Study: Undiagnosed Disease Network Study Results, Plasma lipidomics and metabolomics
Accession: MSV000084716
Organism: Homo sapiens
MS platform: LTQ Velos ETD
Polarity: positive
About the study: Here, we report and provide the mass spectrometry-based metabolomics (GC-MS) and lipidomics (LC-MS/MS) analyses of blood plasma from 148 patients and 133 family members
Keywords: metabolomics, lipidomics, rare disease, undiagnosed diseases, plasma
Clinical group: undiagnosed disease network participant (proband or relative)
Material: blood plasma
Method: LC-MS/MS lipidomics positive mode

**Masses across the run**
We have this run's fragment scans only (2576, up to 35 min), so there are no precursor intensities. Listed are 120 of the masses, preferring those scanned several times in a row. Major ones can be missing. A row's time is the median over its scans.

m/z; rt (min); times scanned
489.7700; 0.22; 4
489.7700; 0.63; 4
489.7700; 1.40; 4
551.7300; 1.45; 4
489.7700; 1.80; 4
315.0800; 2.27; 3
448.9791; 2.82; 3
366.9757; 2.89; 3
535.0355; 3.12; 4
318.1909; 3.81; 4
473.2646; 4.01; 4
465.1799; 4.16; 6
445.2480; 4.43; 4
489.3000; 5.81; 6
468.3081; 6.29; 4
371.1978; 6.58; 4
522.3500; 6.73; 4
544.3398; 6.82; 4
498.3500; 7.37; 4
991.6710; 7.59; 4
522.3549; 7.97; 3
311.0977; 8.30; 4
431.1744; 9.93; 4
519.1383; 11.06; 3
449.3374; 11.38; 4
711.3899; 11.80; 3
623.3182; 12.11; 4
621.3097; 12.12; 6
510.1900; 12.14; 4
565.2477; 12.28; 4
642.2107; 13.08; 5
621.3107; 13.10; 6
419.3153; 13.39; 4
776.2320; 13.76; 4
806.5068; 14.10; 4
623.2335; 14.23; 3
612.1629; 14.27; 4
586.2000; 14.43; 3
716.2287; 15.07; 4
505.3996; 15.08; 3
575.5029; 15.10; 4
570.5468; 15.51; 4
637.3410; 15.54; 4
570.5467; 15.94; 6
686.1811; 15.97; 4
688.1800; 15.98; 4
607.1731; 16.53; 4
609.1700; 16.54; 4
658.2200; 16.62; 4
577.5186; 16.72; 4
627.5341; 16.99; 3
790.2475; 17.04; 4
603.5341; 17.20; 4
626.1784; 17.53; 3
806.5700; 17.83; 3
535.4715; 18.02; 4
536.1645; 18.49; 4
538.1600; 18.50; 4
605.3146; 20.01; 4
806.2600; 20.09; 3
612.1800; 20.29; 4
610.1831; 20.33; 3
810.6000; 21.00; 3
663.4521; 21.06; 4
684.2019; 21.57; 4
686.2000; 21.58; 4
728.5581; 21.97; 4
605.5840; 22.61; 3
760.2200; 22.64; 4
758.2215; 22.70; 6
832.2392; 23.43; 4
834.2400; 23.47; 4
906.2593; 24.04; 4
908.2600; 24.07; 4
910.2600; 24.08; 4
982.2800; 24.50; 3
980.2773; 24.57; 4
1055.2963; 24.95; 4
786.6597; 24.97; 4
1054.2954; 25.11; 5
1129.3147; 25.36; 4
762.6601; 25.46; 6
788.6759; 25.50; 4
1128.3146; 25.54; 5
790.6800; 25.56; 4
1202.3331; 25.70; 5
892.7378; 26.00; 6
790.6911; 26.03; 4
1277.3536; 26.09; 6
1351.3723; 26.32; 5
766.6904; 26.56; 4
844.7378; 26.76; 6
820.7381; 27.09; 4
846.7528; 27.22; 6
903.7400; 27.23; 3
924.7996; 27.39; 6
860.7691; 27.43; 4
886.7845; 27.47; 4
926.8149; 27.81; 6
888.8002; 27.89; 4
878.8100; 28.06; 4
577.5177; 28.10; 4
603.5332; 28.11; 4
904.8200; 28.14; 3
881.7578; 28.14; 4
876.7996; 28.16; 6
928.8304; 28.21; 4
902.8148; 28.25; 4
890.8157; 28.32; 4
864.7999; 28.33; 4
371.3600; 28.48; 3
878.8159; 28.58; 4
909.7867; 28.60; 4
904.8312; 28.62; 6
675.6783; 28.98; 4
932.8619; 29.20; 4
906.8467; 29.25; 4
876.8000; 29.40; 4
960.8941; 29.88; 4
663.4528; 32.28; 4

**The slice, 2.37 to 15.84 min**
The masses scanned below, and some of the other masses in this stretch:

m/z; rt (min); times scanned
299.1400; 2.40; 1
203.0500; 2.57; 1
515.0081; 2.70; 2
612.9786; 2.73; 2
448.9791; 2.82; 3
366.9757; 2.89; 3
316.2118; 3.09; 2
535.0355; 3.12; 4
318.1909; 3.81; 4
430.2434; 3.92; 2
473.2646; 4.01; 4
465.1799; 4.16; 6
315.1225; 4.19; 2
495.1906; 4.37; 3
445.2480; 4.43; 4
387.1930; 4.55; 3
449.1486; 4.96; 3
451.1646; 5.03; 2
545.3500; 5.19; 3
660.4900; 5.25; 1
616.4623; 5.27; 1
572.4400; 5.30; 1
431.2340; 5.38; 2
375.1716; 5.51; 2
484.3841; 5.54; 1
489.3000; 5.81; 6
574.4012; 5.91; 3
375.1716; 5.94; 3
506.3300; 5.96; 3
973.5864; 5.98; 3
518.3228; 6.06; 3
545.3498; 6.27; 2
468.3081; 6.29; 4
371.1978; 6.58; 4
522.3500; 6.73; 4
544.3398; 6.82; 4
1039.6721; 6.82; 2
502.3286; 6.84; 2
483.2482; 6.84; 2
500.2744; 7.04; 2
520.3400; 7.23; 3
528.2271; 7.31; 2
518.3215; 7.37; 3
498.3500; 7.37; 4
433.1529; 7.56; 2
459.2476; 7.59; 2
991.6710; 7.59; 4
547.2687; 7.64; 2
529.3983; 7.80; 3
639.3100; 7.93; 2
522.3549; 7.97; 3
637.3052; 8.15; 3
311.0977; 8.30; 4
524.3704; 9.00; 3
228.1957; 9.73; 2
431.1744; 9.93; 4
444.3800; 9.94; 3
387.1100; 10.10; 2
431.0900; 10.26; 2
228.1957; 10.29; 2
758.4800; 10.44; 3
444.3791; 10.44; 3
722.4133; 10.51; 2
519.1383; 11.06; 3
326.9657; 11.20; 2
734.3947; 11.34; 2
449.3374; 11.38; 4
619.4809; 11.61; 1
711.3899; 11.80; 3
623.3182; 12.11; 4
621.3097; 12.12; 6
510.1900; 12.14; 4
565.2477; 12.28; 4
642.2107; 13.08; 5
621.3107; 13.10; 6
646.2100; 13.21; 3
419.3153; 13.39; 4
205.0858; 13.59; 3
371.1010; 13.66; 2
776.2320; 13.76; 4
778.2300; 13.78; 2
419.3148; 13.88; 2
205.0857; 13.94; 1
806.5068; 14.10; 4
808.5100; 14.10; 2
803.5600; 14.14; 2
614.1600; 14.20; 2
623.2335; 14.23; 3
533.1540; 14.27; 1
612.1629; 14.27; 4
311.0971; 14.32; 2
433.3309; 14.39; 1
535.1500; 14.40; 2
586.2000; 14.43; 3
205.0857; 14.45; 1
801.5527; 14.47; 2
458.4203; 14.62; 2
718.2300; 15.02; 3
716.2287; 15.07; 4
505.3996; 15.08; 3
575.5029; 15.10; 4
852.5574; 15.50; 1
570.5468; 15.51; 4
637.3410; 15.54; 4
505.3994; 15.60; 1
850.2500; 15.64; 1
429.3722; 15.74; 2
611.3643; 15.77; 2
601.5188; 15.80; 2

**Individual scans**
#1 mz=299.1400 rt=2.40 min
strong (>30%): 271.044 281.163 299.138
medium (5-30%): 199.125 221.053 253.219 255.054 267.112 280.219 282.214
Tentative composition C17H19N2O3+. This scan alone may not settle the call. Some main peaks are unassigned, so the spectrum may be mixed.

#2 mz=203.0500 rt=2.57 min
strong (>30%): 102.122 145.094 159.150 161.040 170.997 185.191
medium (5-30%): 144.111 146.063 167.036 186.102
Mass differences fit C2H2O to 161.040.

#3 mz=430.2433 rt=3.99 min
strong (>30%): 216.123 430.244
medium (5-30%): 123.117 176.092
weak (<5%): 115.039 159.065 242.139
Likely COC(=O)CCC(=O)OCCN1C(C)(C)CC(OC(=O)CCC(=O)OC)CC1(C)C (C21H35NO8, [M+H]+). Estimated probability 0.76. Likely class: Carboxylic acids and derivatives.
Peak formulas, by exact mass: 123.117 = C9H15+; 159.065 = C7H11O4+ (piece *CCOC(=O)CCC(=O)OC); 176.092 = C7H14NO4+; 216.123 = C10H18NO4+; 242.139 = C12H20NO4+; 430.244 = C21H36NO8+ (precursor)
Ranked candidates for C21H35NO8 [M+H]+: COC(=O)CCC(=O)OCCN1C(C)(C)CC(OC(=O)CCC(=O)OC)CC1(C)C, p=0.76; something else, p=0.24

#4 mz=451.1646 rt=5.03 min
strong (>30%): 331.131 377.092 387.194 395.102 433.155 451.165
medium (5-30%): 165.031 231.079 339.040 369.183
Formula candidates: C19H33O8P2+ 0.30. Mass differences fit H2O to 433.155, C4H8 to 395.102.

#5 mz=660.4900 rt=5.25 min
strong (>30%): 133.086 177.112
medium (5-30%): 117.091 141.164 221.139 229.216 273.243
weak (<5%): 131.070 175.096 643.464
Tentatively CCCCCCCCCCOCCOCCOCCOCCOCCOCCOCCOCCOCCOCCOCCO or a related isomer (C32H66O12, [M+NH4]+). Estimated probability 0.66. Likely class: Organooxygen compounds.
Peak formulas, by exact mass: 117.091 = C6H13O2+; 131.070 = C6H11O3+; 133.086 = C6H13O3+; 141.164 = C10H21+; 177.112 = C8H17O4+; 221.139 = C10H21O5+; 229.216 = C14H29O2+; 273.243 = C16H33O3+; 643.464 = C32H67O12+ (loss of NH3)

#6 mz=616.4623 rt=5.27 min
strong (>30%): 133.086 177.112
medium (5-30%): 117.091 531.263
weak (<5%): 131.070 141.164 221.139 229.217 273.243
Tentatively CCCCCCCCCCOCCOCCOCCOCCOCCOCCOCCOCCOCCOCCO or a related isomer (C30H62O11, [M+NH4]+). Estimated probability 0.59. Likely class: Organooxygen compounds.
Peak formulas, by exact mass: 117.091 = C6H13O2+; 133.086 = C6H13O3+; 141.164 = C10H21+; 177.112 = C8H17O4+; 221.139 = C10H21O5+

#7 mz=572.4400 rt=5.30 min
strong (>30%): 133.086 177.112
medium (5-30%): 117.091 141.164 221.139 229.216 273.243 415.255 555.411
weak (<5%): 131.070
By mass alone: 141.164 C10H21+, 133.086 C6H13O3+, 117.091 C6H13O2+. Often a marker: 133.086 (polyethylene glycol unit); isomers are possible.

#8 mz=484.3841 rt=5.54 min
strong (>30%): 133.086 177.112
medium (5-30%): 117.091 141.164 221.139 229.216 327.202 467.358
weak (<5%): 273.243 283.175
Tentatively CCCCCCCCCCOCCOCCOCCOCCOCCOCCOCCO or a related isomer (C24H50O8, [M+NH4]+). Estimated probability 0.56. Likely class: Organooxygen compounds.
Peak formulas, by exact mass: 117.091 = C6H13O2+; 133.086 = C6H13O3+; 141.164 = C10H21+; 177.112 = C8H17O4+; 221.139 = C10H21O5+; 229.216 = C14H29O2+; 283.175 = C12H27O7+; 327.202 = C14H31O8+; 467.358 = C24H51O8+ (loss of NH3)

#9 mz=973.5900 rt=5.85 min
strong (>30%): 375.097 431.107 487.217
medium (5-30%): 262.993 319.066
Tentative composition C58H87O8P2+. This scan alone may not settle the call. Estimated probability 0.77.
Peak formulas, by exact mass: 487.217 = C27H37O4P2+

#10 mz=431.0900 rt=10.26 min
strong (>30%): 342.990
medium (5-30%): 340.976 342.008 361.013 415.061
Formula candidates: C20H19N2O7S+ 0.48.

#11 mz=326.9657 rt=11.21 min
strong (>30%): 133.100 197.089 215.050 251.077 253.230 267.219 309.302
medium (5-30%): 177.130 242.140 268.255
No confident match or formula.

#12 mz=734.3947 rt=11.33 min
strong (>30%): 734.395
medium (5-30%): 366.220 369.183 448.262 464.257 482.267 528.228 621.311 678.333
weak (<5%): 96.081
Mass differences fit C4H8 to 678.333. By mass alone: 96.081 C6H10N+.

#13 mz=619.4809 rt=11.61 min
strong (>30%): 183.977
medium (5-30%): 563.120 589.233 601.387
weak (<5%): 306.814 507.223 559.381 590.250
Tentative composition C33H68N2O6P+. This scan alone may not settle the call.

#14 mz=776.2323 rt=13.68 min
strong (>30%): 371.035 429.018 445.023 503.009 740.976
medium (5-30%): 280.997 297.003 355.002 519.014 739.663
Reads as siloxane background ion. This scan alone may not settle the call. Estimated probability 0.93.

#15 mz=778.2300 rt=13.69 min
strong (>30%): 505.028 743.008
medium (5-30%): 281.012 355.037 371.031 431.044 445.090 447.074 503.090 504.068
Reads as siloxane background ion. This scan alone may not settle the call. Estimated probability 0.93.

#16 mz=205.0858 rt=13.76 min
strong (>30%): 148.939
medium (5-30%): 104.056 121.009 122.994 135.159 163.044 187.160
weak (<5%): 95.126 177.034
Tentative composition C12H13O3+. This scan alone may not settle the call. Some main peaks are unassigned, so the spectrum may be mixed.

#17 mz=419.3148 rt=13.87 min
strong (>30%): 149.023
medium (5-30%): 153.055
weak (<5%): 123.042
Likely formula C26H42O4 ([M+H]+, ion C26H43O4+). Estimated probability 0.80. Likely class: Benzene and substituted derivatives.
Peak formulas, by exact mass: 149.023 = C8H5O3+; 153.055 = C8H9O3+
Ranked candidates for C26H42O4 [M+H]+: Diisononyl phthalate, CC(C)CCCCCCOC(=O)c1ccccc1C(=O)OCCCCCCC(C)C, p=0.07; Octyl decyl phthalate, CCCCCCCCCCOC(=O)c1ccccc1C(=O)OCCCCCCCC, p=0.05; Dinonyl phthalate, CCCCCCCCCOC(=O)c1ccccc1C(=O)OCCCCCCCCC, p=0.04; Di(2-nonyl) phthalate, CCCCCCCC(C)OC(=O)c1ccccc1C(=O)OC(C)CCCCCCC, p=0.03; something else, p=0.81

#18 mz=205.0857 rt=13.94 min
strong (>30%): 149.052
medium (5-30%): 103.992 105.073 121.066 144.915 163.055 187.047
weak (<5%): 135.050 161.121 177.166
Tentative composition C12H13O3+. Some main peaks are unassigned, so the spectrum may be mixed.

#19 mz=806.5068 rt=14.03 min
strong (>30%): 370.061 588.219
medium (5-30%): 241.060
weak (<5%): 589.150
Tentative composition C48H69N3NaO6+. This scan alone may not settle the call.

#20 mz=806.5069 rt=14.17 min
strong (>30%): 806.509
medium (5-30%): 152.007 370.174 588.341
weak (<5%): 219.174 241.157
Tentatively CC(C)Cc1cc(Cn2c(=O)n(Cc3cc(CC(C)C)c(O)c(C(C)(C)C)c3)c(=O)n(Cc3cc(CC(C)C)c(O)c(C(C)(C)C)c3)c2=O)cc(C(C)(C)C)c1O or a related isomer (C48H69N3O6, [M+Na]+). Estimated probability 0.51. Likely class: Benzene and substituted derivatives.
Peak formulas, by exact mass: 152.007 = C3H3N3NaO3+; 219.174 = C15H23O+; 241.157 = C15H22NaO+; 370.174 = C18H25N3NaO4+; 806.509 = C48H69N3NaO6+ (precursor)

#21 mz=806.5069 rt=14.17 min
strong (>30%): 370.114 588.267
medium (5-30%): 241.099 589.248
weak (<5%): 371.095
Tentative composition C48H69N3NaO6+. This scan alone may not settle the call. Some main peaks are unassigned, so the spectrum may be mixed.

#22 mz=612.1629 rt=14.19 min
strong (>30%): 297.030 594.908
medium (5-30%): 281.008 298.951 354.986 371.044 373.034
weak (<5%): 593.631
Reads as siloxane background ion. This scan alone may not settle the call. Estimated probability 0.93.

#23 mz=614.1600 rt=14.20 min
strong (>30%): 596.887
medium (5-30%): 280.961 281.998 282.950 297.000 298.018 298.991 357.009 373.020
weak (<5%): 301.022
Reads as siloxane background ion. This scan alone may not settle the call. Estimated probability 0.93.

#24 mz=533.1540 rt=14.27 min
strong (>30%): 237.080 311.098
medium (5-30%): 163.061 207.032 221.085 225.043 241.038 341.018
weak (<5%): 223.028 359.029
Formula candidates: C20H29N4O11S+ 0.32.

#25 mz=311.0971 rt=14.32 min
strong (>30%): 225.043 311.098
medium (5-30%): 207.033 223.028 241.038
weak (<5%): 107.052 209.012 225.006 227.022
Reads as siloxane background ion. Estimated probability 0.95.

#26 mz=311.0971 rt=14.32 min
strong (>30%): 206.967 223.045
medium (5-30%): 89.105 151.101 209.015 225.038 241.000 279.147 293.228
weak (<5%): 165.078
Reads as siloxane background ion. This scan alone may not settle the call. Estimated probability 0.93.

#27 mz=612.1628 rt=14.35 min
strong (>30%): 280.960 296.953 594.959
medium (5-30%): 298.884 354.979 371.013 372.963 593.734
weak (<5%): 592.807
Reads as siloxane background ion. This scan alone may not settle the call. Estimated probability 0.93.

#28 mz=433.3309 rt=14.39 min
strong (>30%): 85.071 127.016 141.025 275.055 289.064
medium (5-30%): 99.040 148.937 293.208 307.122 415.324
Tentative composition C27H45O4+. This scan alone may not settle the call. Some main peaks are unassigned, so the spectrum may be mixed.

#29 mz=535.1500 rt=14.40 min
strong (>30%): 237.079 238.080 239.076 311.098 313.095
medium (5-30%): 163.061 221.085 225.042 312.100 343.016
Formula candidates: C26H28N2NaO7S+ 0.13.

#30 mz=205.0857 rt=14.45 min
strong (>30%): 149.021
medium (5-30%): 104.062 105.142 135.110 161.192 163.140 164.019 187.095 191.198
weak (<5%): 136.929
The ion is C12H13O3+. This scan alone may not settle the call. Some main peaks are unassigned, so the spectrum may be mixed.

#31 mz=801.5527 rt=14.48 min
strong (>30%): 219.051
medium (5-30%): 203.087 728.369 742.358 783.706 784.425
Tentatively Irganox 3114, CC(C)(C)c1cc(Cn2c(=O)n(Cc3cc(C(C)(C)C)c(O)c(C(C)(C)C)c3)c(=O)n(Cc3cc(C(C)(C)C)c(O)c(C(C)(C)C)c3)c2=O)cc(C(C)(C)C)c1O or a related isomer (C48H69N3O6, [M+NH4]+). This scan alone may not settle the call. Estimated probability 0.62.
Peak formulas, by exact mass: 219.051 = C9H7N4O3+
Ranked candidates for C48H69N3O6 [M+NH4]+: Irganox 3114, CC(C)(C)c1cc(Cn2c(=O)n(Cc3cc(C(C)(C)C)c(O)c(C(C)(C)C)c3)c(=O)n(Cc3cc(C(C)(C)C)c(O)c(C(C)(C)C)c3)c2=O)cc(C(C)(C)C)c1O, p=0.28; something else, p=0.72

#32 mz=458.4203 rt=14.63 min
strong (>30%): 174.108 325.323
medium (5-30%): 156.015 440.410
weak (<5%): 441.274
The ion is C27H56NO4+. This scan alone may not settle the call. Some main peaks are unassigned, so the spectrum may be mixed.

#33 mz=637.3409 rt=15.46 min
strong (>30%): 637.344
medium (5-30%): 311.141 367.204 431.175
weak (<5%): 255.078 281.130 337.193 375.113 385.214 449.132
Formula candidates: C34H55O7P2+ 0.67. If right, neutral C34H54O7P2, [M+H]+. Assuming C34H55O7P2+: fragment formulas: 431.175 C20H33O6P2+, 375.113 C16H25O6P2+, 367.204 C20H32O4P+, 337.193 C19H30O3P+, 311.141 C16H24O4P+, 281.130 C15H22O3P+, 255.078 C12H16O4P+.

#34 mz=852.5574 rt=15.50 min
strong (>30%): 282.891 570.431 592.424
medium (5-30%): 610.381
Tentative composition C43H83NO13P+. Another ion of the same compound would help confirm this. Some main peaks are unassigned, so the spectrum may be mixed.

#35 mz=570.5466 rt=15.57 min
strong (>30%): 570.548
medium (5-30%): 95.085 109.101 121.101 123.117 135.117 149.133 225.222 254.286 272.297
By mass alone: 149.133 C11H17+, 135.117 C10H15+, 123.117 C9H15+, 121.101 C9H13+, 109.101 C8H13+, 95.085 C7H11+.

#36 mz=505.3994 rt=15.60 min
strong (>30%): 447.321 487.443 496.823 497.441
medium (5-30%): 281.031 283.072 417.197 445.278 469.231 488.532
Tentative composition C30H53N2O4+. This scan alone may not settle the call. Some main peaks are unassigned, so the spectrum may be mixed.

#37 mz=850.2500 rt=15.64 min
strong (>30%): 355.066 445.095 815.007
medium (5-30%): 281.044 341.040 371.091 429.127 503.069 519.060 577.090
Reads as siloxane background ion. This scan alone may not settle the call. Estimated probability 0.93.

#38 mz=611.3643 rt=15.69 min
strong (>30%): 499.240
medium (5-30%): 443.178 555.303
Tentative composition C40H52O3P+. Estimated probability 0.66.
Peak formulas, by exact mass: 443.178 = C28H28O3P+; 499.240 = C32H36O3P+; 555.303 = C36H44O3P+ (loss of C4H8)
Ranked candidates for C40H51O3P [M+H]+: CC(C)(C)c1ccc(OP(Oc2ccc(-c3ccccc3)cc2)Oc2ccc(C(C)(C)C)cc2C(C)(C)C)c(C(C)(C)C)c1 (in silico), p=0.10; something else, p=0.90

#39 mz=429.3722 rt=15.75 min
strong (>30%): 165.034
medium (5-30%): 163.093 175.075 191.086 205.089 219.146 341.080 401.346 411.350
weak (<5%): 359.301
The ion is C29H49O2+. This scan alone may not settle the call.

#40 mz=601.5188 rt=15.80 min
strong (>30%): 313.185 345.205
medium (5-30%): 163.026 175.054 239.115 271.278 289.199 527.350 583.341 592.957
The ion is C39H69O4+. This scan alone may not settle the call. Some main peaks are unassigned, so the spectrum may be mixed.

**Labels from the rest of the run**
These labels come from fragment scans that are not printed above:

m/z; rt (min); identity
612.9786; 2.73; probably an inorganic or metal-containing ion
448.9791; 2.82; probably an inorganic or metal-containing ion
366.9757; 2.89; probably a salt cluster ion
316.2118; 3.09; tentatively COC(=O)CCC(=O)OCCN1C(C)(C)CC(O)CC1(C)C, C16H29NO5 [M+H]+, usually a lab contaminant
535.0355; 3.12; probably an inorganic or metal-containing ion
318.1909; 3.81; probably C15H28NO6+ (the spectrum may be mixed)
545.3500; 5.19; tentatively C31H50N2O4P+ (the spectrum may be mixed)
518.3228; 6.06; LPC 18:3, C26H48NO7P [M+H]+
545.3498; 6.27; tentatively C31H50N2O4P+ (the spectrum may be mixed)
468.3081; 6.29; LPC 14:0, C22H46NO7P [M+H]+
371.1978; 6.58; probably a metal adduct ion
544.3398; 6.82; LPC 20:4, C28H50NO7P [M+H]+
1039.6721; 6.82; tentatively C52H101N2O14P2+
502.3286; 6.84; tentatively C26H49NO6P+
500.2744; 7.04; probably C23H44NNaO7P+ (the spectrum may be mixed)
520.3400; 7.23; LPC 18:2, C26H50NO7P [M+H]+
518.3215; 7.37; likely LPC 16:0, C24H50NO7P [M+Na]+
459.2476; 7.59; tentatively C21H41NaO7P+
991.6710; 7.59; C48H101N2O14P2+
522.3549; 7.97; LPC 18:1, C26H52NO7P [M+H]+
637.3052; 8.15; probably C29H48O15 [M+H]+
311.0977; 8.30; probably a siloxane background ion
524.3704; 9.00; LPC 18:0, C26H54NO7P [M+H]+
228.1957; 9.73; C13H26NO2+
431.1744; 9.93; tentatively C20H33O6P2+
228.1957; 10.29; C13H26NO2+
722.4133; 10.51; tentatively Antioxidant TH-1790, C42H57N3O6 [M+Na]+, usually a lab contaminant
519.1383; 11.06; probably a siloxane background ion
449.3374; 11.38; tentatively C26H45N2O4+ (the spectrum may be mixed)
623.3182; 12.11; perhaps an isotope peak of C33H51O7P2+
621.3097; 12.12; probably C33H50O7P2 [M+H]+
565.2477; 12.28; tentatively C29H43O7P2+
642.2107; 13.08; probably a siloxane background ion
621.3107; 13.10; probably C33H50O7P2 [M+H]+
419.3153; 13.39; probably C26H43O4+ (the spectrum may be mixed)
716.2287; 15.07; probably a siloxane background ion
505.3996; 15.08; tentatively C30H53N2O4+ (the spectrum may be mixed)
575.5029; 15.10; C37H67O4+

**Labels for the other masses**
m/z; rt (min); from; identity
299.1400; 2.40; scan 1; tentatively C17H19N2O3+ (the spectrum may be mixed)
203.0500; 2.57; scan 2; no label
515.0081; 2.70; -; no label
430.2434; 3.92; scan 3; likely COC(=O)CCC(=O)OCCN1C(C)(C)CC(OC(=O)CCC(=O)OC)CC1(C)C, C21H35NO8 [M+H]+, usually a lab contaminant
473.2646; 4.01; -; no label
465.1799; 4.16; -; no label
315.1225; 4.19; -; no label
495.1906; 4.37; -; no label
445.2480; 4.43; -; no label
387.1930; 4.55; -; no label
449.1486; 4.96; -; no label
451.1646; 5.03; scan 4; no label
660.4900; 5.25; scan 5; tentatively CCCCCCCCCCOCCOCCOCCOCCOCCOCCOCCOCCOCCOCCOCCO or an isomer, C32H66O12 [M+NH4]+, usually a lab contaminant
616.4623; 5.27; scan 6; tentatively CCCCCCCCCCOCCOCCOCCOCCOCCOCCOCCOCCOCCOCCO or an isomer, C30H62O11 [M+NH4]+, usually a lab contaminant
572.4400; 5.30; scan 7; no label
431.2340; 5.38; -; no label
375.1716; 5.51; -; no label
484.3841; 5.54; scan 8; tentatively CCCCCCCCCCOCCOCCOCCOCCOCCOCCOCCO or an isomer, C24H50O8 [M+NH4]+, usually a lab contaminant
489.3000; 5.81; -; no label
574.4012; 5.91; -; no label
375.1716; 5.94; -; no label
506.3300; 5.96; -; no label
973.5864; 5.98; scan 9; tentatively C58H87O8P2+
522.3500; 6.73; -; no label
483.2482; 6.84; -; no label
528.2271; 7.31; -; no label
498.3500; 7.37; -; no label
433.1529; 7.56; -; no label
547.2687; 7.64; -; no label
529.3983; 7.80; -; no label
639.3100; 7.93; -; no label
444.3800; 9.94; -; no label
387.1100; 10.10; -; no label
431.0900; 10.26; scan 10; no label
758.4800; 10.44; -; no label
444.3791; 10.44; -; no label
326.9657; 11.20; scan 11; no label
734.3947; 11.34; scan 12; no label
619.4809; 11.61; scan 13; tentatively C33H68N2O6P+
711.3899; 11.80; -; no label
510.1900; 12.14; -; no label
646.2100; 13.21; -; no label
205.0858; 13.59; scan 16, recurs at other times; tentatively C12H13O3+ (the spectrum may be mixed) (perhaps background, or a peak's tail)
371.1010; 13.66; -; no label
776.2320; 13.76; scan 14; probably a siloxane background ion
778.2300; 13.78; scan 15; probably a siloxane background ion
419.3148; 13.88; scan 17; probably C26H42O4 [M+H]+
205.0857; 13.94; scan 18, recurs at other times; tentatively C12H13O3+ (the spectrum may be mixed) (perhaps background, or a peak's tail)
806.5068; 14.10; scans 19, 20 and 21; tentatively CC(C)Cc1cc(Cn2c(=O)n(Cc3cc(CC(C)C)c(O)c(C(C)(C)C)c3)c(=O)n(Cc3cc(CC(C)C)c(O)c(C(C)(C)C)c3)c2=O)cc(C(C)(C)C)c1O or an isomer, C48H69N3O6 [M+Na]+, usually a lab contaminant
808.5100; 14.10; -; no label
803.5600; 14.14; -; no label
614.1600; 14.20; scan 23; probably a siloxane background ion
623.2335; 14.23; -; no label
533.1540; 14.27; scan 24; no label
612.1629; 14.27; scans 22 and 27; probably a siloxane background ion
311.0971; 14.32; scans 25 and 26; probably a siloxane background ion
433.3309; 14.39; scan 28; tentatively C27H45O4+ (the spectrum may be mixed)
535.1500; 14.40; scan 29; no label
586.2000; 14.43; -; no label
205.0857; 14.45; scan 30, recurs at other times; probably C12H13O3+ (the spectrum may be mixed) (perhaps background, or a peak's tail)
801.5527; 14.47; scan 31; tentatively Irganox 3114 or an isomer, C48H69N3O6 [M+NH4]+, usually a lab contaminant
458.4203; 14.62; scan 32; probably C27H56NO4+ (the spectrum may be mixed)
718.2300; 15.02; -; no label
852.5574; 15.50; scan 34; tentatively C43H83NO13P+ (the spectrum may be mixed)
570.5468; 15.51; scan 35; no label
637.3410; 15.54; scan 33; no label
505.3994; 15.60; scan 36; tentatively C30H53N2O4+ (the spectrum may be mixed)
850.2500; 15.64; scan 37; probably a siloxane background ion
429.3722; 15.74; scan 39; probably C29H49O2+
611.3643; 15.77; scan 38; tentatively C40H52O3P+
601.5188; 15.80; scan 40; probably C39H69O4+ (the spectrum may be mixed)